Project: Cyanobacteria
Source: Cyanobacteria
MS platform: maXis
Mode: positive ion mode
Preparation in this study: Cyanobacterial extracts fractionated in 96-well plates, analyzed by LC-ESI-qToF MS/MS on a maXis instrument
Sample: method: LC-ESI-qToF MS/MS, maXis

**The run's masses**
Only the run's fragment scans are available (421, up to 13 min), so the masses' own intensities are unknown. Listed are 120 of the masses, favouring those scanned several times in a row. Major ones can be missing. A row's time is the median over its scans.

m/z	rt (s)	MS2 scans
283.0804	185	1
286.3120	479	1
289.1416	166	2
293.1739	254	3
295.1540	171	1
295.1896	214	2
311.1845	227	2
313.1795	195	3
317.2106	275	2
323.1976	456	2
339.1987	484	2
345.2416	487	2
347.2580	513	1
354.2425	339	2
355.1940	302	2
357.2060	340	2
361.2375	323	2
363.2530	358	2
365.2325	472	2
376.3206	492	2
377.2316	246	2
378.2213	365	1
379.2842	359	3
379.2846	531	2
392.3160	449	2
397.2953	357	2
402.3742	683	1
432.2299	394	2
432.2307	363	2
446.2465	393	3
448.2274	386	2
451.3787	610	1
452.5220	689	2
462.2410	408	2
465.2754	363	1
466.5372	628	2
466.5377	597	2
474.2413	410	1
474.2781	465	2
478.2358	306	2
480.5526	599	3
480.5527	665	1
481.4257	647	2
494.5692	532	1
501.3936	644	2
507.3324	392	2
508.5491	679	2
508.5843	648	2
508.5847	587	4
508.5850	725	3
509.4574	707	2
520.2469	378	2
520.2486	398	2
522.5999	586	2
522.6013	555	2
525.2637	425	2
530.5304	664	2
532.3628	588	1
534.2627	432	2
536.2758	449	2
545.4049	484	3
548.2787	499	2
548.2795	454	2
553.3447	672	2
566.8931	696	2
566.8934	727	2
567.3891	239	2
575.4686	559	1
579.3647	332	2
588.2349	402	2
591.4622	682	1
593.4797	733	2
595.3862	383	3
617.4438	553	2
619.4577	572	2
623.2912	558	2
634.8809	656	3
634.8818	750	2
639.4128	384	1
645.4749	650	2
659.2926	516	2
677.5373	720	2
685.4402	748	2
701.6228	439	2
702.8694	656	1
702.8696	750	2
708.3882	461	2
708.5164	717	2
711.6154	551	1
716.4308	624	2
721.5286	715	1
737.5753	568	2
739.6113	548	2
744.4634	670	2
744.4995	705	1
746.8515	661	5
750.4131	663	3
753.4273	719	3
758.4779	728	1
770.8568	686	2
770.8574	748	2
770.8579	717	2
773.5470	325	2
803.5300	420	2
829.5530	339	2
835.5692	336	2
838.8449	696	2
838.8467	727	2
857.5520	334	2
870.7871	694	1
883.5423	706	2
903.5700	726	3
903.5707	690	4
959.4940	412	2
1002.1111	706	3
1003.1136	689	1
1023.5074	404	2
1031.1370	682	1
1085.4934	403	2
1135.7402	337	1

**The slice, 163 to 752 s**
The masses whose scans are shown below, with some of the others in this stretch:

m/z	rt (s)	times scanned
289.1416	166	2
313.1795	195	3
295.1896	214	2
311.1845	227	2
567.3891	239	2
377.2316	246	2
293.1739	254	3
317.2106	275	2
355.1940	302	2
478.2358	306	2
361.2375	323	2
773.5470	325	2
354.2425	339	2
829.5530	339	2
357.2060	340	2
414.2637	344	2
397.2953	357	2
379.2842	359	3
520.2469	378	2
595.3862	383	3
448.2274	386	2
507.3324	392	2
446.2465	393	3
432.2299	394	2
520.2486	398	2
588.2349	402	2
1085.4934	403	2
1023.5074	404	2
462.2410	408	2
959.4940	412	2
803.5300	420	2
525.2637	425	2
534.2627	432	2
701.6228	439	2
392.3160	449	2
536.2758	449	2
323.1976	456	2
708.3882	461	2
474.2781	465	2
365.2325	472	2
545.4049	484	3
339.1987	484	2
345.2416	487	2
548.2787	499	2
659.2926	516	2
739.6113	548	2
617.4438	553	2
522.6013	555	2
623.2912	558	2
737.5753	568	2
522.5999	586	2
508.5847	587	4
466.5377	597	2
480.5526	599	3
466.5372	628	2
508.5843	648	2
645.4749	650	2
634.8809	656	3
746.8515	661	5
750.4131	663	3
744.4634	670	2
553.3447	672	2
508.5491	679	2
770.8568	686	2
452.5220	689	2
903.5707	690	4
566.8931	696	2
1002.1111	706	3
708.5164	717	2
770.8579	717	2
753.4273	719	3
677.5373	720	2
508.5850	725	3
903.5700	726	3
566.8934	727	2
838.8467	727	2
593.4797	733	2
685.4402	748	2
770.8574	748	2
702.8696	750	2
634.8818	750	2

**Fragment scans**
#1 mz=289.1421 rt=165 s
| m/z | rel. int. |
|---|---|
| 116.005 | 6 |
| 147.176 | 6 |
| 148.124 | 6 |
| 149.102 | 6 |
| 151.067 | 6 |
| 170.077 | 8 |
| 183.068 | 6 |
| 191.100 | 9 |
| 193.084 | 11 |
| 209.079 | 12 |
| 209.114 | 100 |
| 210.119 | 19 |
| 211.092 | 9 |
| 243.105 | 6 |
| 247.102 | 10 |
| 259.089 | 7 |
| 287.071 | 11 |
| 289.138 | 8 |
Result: Ion formula probably C15H22NaO4+. Another ion of the same compound would help confirm this.
Peak assignments: m/z 209.114 C10H18NaO3+; m/z 211.092 C9H16NaO4+; m/z 289.138 precursor

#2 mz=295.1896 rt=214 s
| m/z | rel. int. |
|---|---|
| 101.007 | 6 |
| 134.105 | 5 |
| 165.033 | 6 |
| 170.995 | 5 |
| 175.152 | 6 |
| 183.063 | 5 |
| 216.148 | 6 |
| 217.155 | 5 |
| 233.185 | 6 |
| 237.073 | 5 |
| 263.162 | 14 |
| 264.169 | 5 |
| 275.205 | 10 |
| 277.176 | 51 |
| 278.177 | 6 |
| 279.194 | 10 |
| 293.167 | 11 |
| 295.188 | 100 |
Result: Ion formula probably C17H27O4+. This scan alone may not settle the call.

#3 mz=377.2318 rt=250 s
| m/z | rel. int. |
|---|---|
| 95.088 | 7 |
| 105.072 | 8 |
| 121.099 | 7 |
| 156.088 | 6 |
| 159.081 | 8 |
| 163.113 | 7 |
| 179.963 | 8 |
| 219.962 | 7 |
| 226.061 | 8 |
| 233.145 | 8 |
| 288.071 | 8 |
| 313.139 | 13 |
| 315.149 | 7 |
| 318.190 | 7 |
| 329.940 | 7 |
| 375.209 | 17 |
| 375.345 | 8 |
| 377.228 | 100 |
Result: Ion formula probably C20H34NaO5+. This scan alone may not settle the call.

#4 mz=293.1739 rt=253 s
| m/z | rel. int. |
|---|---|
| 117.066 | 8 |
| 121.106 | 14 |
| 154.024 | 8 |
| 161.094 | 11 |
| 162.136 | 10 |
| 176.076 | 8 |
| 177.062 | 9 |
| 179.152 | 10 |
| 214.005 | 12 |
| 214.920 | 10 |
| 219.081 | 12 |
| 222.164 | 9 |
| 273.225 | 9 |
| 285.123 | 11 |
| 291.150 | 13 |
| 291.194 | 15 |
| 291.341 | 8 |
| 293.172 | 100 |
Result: Ion formula probably C17H25O4+. This scan alone may not settle the call.

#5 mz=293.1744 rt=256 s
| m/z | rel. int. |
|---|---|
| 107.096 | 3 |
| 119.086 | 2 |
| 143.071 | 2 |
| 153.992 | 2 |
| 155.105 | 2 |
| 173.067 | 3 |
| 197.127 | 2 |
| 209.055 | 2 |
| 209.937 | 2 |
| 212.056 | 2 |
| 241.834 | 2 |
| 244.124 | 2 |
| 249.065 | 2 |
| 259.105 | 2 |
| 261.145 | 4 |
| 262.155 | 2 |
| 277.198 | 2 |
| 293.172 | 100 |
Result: Ion formula probably C17H25O4+. This scan alone may not settle the call.

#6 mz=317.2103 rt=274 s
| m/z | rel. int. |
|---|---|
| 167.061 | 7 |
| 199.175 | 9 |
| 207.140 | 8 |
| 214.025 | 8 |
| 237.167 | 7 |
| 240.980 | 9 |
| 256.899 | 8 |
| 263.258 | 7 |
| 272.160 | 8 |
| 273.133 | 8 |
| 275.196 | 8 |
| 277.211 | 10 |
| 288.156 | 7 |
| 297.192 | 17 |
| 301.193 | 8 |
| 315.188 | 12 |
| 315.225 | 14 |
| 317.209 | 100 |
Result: Ion formula probably C20H29O3+. This scan alone may not settle the call.

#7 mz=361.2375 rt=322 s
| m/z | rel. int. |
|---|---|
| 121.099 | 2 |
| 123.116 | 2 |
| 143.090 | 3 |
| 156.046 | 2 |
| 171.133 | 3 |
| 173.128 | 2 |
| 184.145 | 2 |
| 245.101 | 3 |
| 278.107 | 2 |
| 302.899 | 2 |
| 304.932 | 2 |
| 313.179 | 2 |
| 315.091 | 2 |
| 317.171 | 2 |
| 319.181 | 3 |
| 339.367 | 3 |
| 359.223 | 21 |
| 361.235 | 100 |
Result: Ion formula probably C22H33O4+. This scan alone may not settle the call.

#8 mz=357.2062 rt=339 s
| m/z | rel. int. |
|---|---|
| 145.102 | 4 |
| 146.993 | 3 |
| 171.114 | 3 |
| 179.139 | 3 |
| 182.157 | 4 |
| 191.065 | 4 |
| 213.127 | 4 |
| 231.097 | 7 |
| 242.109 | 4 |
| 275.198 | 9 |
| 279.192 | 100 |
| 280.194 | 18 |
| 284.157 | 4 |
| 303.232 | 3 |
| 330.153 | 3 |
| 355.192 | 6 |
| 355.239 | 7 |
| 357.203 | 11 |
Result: Ion formula probably C20H30NaO4+. This scan alone may not settle the call.

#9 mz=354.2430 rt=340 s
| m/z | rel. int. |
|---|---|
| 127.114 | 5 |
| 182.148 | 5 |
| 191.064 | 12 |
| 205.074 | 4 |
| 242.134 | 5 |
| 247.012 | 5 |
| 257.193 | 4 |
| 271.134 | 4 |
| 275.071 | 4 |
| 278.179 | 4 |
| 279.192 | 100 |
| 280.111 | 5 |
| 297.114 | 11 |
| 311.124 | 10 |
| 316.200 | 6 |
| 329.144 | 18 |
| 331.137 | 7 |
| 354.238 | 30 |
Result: Tentatively Fluoxymesterone, CC1(O)CCC2C3CCC4=CC(=O)CCC4(C)C3(F)C(O)CC21C (C20H29FO3, [M+NH4]+).
Ranked candidates for C20H29FO3 [M+NH4]+: Fluoxymesterone, CC1(O)CCC2C3CCC4=CC(=O)CCC4(C)C3(F)C(O)CC21C 0.61; something else 0.39
Peak assignments: m/z 257.193 C15H26FO2+; m/z 279.192 C17H27O3+

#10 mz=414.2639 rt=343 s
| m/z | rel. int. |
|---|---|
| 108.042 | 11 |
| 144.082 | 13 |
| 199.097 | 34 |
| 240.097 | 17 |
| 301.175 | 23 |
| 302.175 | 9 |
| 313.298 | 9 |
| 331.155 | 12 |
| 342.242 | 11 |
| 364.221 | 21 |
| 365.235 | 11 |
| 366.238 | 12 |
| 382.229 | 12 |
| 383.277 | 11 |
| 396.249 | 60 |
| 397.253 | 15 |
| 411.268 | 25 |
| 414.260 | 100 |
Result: Ion formula probably C25H36NO4+. This scan alone may not settle the call.

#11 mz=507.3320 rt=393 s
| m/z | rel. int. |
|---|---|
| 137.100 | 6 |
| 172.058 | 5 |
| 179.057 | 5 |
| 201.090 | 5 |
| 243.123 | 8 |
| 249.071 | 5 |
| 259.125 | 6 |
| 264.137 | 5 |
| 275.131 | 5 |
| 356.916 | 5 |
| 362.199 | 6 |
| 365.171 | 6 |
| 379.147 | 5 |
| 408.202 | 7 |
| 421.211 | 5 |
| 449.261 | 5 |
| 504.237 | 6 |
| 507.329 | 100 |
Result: Ion formula probably C29H47O7+. This scan alone may not settle the call.

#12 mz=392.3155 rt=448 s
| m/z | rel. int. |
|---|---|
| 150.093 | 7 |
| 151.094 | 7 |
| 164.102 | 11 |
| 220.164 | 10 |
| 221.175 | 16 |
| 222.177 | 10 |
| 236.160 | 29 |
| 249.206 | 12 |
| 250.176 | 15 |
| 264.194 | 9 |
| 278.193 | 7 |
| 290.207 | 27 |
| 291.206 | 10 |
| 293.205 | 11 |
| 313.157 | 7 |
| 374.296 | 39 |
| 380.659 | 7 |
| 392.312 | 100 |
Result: Ion formula probably C24H42NO3+. This scan alone may not settle the call. Some main peaks are unassigned, so the spectrum may be mixed.

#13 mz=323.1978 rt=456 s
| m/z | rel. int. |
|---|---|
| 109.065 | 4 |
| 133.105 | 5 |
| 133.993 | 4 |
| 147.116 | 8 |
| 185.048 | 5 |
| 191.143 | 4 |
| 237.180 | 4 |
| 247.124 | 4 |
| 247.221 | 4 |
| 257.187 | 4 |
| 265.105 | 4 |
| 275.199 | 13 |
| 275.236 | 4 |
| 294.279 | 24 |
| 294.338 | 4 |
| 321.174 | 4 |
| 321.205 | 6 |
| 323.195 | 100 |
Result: Ion formula probably C20H28NaO2+. Another ion of the same compound would help confirm this.

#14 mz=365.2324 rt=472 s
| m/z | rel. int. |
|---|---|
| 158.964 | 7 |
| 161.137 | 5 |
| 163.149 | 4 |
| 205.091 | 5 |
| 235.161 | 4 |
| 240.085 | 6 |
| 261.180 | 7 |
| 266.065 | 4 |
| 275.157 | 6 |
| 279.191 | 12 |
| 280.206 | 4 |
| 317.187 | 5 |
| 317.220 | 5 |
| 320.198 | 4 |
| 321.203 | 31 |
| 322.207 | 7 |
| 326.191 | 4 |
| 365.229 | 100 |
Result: C19H34NaO5+; most likely C19H34O5 as [M+Na]+. No structure assigned. This scan alone may not settle the call.
Peak assignments: m/z 163.149 C12H19+; m/z 261.180 C15H26NaO2+; m/z 279.191 C15H28NaO3+; m/z 365.229 precursor

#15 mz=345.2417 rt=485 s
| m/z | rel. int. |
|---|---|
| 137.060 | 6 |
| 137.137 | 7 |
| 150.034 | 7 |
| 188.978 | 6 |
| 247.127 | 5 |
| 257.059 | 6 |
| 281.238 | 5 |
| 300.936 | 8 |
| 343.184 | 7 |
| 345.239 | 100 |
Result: Ion formula probably C22H33O3+. This scan alone may not settle the call.

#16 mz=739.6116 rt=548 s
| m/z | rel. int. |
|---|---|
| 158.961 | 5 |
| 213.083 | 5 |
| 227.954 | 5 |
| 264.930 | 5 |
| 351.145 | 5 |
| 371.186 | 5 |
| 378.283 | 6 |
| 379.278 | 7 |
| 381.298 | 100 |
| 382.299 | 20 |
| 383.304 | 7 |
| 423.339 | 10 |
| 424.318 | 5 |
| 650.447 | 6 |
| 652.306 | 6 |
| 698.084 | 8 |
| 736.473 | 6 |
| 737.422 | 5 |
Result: Ion formula probably C42H84NaO8+. This scan alone may not settle the call.
Peak assignments: m/z 379.278 C21H40NaO4+

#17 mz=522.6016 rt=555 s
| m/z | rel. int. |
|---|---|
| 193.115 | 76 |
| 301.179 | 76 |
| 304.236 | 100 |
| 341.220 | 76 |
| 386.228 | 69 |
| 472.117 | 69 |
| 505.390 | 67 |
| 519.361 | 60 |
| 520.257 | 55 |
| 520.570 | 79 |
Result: Ion formula probably C36H76N+. This scan alone may not settle the call.

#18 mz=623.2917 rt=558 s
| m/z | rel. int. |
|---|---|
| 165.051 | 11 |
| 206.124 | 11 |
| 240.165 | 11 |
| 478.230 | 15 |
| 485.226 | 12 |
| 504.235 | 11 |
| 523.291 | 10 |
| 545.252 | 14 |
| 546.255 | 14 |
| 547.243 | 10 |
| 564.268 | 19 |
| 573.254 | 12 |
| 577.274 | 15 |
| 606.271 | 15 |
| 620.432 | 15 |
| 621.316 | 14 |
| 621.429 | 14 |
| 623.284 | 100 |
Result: Ion formula probably C36H39N4O6+. This scan alone may not settle the call.

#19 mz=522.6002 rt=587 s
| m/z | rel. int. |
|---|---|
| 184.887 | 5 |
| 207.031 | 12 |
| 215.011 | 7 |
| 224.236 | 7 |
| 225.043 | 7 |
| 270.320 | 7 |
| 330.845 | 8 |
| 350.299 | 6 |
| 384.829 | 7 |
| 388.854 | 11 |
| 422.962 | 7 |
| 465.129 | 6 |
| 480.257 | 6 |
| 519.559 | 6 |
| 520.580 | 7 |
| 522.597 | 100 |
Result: Ion formula probably C36H76N+. This scan alone may not settle the call.

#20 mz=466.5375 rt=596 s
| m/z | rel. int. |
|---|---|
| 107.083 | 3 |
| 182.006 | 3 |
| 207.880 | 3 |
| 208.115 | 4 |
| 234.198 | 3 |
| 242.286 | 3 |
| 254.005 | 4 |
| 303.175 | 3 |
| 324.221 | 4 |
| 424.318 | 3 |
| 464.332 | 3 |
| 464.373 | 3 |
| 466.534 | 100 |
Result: Ion formula probably C32H68N+. This scan alone may not settle the call.

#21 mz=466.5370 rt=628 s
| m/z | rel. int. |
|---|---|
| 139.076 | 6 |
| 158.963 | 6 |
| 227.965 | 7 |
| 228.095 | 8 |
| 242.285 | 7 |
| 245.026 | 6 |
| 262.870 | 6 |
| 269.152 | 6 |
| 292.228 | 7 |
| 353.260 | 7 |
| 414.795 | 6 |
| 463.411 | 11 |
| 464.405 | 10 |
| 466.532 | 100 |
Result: Ion formula probably C32H68N+. This scan alone may not settle the call.

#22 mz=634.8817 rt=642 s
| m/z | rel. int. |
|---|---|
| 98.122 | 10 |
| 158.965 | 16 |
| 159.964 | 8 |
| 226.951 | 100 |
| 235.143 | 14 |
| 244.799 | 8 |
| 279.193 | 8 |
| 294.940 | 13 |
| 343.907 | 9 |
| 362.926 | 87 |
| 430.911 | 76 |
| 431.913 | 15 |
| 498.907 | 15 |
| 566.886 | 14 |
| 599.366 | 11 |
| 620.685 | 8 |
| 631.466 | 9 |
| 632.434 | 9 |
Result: Reads as inorganic or metal-containing ion.

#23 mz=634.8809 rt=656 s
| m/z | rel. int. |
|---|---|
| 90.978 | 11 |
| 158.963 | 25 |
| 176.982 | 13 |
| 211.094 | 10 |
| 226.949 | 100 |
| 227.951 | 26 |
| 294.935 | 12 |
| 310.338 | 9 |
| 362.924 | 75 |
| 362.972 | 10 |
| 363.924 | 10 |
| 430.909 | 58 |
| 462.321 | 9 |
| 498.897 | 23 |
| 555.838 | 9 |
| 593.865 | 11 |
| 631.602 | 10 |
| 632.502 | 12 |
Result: Reads as salt cluster ion.

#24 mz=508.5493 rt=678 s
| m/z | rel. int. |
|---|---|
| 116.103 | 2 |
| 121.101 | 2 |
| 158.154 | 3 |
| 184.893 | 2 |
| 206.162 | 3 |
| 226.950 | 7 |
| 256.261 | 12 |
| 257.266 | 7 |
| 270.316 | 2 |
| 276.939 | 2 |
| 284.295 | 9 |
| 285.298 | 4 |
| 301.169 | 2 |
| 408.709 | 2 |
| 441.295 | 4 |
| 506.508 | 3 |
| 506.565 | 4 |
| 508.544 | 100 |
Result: Ion formula probably C34H70NO+.

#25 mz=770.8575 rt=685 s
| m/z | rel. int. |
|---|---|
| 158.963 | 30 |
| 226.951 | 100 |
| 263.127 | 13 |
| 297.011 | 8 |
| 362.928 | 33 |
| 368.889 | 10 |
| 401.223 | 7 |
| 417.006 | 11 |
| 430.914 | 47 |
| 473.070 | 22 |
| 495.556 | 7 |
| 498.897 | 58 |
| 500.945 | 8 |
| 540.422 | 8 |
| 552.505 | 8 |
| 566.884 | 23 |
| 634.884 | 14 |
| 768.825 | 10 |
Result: Reads as salt cluster ion (C11H7O18F6Na10+). This scan alone may not settle the call.

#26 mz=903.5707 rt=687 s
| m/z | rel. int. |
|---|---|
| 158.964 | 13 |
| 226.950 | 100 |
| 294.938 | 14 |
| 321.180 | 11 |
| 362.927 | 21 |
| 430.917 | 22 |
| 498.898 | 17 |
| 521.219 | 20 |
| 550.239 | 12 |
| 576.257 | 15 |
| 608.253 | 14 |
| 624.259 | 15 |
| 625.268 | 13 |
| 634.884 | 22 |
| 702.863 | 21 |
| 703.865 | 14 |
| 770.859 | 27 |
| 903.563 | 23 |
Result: Ion formula probably C55H75N4O7+. This scan alone may not settle the call. Some main peaks are unassigned, so the spectrum may be mixed.

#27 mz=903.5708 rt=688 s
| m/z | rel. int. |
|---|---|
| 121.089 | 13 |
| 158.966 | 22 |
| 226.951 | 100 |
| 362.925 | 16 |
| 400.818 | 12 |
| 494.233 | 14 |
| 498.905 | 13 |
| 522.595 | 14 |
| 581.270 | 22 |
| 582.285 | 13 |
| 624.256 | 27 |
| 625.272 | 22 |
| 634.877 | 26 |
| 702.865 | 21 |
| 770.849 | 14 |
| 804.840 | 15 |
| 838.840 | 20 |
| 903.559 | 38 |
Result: Ion formula probably C55H75N4O7+. This scan alone may not settle the call. Some main peaks are unassigned, so the spectrum may be mixed.

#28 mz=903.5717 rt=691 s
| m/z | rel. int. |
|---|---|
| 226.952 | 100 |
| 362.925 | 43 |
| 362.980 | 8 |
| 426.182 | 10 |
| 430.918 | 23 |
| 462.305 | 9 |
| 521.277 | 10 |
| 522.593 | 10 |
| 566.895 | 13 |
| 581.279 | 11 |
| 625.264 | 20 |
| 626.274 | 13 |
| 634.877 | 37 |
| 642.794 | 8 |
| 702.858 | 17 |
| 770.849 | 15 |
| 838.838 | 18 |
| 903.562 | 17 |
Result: Ion formula probably C55H75N4O7+. This scan alone may not settle the call. Some main peaks are unassigned, so the spectrum may be mixed.

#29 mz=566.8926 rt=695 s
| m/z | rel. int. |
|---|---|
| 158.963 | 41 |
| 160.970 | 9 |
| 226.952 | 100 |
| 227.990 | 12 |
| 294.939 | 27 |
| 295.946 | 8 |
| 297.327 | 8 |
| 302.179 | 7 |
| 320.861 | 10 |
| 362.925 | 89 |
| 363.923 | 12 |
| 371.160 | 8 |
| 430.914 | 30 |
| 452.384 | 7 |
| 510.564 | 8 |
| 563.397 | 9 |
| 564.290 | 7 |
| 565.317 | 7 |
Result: Reads as salt cluster ion.

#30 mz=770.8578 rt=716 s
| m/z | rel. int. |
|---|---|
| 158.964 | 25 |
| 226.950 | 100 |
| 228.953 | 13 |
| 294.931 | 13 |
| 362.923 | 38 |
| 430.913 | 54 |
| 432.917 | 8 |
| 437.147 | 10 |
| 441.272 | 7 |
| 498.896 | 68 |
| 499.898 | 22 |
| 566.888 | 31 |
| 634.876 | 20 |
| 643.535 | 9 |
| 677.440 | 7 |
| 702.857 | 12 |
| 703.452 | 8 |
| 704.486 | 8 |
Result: Reads as salt cluster ion (C11H7O18F6Na10+).

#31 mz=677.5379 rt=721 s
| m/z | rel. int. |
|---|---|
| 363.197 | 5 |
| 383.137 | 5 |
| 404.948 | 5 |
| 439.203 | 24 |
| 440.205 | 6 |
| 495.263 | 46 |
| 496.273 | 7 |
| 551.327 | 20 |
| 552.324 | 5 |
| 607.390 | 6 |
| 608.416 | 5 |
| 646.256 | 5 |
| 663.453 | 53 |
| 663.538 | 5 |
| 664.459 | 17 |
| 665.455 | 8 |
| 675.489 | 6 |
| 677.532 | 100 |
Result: Reads as inorganic or metal-containing ion. This scan alone may not settle the call.

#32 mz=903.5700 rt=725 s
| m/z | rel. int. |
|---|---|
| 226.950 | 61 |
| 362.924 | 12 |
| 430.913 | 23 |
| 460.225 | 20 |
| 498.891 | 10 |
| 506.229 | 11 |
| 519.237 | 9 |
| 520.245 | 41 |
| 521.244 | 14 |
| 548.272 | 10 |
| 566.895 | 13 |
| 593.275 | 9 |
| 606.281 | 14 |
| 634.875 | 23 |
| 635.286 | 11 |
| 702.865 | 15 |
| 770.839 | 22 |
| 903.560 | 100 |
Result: C55H75N4O7+; most likely C55H74N4O7 as [M+H]+. No structure assigned.

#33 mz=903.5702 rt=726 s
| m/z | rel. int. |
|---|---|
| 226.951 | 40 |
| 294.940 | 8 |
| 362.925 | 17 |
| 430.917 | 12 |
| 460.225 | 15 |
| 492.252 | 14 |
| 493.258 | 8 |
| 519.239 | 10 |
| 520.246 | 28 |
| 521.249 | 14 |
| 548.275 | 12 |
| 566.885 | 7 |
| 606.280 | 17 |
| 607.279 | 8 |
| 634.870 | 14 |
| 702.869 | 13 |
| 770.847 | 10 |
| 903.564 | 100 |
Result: C55H75N4O7+; most likely C55H74N4O7 as [M+H]+. No structure assigned. Class: Tetrapyrroles and derivatives. This scan alone may not settle the call.
Ranked candidates for C55H74N4O7 [M+H]+: C=Cc1c(C)c2cc3nc(c4c5nc(cc6[nH]c(cc1[nH]2)c(C)c6CC)C(C)=C5C(=O)OC4(O)C(=O)OC)C(CCC(=O)OCC=C(C)CCCC(C)CCCC(C)CCCC(C)C)C3C 0.09; CCC1=C(C)C2=NC1=CC1=C(C)C3=C(O)C(O)(C(=O)OC)C(=C4NC(=CC5=NC(=C2)C(C(C)=O)=C5C)C(C)C4CCC(=O)OCC=C(C)CCCC(C)CCCC(C)CCCC(C)C)C3=N1 0.03; something else 0.88
Peak assignments: m/z 606.280 C38H40NO6+; m/z 607.279 C37H39N2O6+; m/z 903.564 precursor

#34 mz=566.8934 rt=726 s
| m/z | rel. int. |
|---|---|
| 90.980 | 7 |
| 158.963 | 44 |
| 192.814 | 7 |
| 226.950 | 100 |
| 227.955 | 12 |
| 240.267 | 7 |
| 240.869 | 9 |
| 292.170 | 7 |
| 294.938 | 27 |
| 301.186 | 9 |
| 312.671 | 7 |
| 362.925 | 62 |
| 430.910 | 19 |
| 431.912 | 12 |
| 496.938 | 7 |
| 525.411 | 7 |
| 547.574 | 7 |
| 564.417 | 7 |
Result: Reads as salt cluster ion.

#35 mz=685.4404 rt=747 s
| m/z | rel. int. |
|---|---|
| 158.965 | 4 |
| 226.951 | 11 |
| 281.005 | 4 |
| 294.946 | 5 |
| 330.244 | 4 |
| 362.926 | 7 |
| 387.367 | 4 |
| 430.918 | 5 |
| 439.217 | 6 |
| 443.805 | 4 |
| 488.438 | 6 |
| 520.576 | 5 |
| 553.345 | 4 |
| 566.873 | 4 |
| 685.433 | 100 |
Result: Ion formula probably C42H63NaO4P+. Another ion of the same compound would help confirm this.

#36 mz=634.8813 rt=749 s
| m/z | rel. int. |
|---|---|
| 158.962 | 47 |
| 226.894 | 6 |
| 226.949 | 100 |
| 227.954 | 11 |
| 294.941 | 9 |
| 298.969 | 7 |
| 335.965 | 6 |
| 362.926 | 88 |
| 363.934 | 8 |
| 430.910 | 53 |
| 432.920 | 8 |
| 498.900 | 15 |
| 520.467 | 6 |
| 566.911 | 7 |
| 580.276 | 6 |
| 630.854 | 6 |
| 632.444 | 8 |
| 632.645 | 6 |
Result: Reads as inorganic or metal-containing ion.

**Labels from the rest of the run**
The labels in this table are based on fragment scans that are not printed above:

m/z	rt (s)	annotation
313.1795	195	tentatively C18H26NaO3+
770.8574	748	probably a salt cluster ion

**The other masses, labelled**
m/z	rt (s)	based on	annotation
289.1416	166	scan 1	tentatively C15H22NaO4+
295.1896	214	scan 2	tentatively C17H27O4+
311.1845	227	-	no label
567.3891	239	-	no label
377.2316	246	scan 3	tentatively C20H34NaO5+
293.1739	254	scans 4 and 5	tentatively C17H25O4+
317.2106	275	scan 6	tentatively C20H29O3+
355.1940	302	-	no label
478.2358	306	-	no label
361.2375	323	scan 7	tentatively C22H33O4+
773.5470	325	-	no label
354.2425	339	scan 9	tentatively Fluoxymesterone, C20H29FO3 [M+NH4]+
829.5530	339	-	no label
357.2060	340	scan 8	tentatively C20H30NaO4+
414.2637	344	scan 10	tentatively C25H36NO4+
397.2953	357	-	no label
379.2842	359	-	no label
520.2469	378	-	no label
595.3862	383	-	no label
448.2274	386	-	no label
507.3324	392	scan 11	tentatively C29H47O7+
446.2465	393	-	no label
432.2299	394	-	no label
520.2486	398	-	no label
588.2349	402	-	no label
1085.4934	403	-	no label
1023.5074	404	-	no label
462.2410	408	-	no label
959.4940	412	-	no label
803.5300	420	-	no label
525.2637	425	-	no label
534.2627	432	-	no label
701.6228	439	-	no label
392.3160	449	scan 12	tentatively C24H42NO3+ (the spectrum may be mixed)
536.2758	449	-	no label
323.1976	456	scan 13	tentatively C20H28NaO2+
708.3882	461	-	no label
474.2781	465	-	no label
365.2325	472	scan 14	probably C19H34O5 [M+Na]+
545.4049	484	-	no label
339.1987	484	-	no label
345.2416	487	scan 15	tentatively C22H33O3+
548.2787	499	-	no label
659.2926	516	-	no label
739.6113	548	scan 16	tentatively C42H84NaO8+
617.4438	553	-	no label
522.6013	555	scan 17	tentatively C36H76N+
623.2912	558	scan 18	tentatively C36H39N4O6+
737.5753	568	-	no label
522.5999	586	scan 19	tentatively C36H76N+
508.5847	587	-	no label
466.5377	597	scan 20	tentatively C32H68N+
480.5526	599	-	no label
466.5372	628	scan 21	tentatively C32H68N+
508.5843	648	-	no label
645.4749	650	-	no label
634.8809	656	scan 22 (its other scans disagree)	probably an inorganic or metal-containing ion
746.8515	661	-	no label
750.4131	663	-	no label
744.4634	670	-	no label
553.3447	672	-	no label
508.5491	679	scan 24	tentatively C34H70NO+
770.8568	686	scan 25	probably a salt cluster ion
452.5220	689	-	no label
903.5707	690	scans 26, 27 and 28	tentatively C55H75N4O7+ (the spectrum may be mixed)
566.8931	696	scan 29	probably a salt cluster ion
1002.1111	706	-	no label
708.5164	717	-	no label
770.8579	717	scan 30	probably a salt cluster ion
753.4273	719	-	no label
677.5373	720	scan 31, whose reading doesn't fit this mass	no label
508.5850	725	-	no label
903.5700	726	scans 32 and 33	probably C55H74N4O7 [M+H]+
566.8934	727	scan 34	probably a salt cluster ion
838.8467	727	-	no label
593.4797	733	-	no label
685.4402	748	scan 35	tentatively C42H63NaO4P+
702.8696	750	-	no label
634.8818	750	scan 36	probably an inorganic or metal-containing ion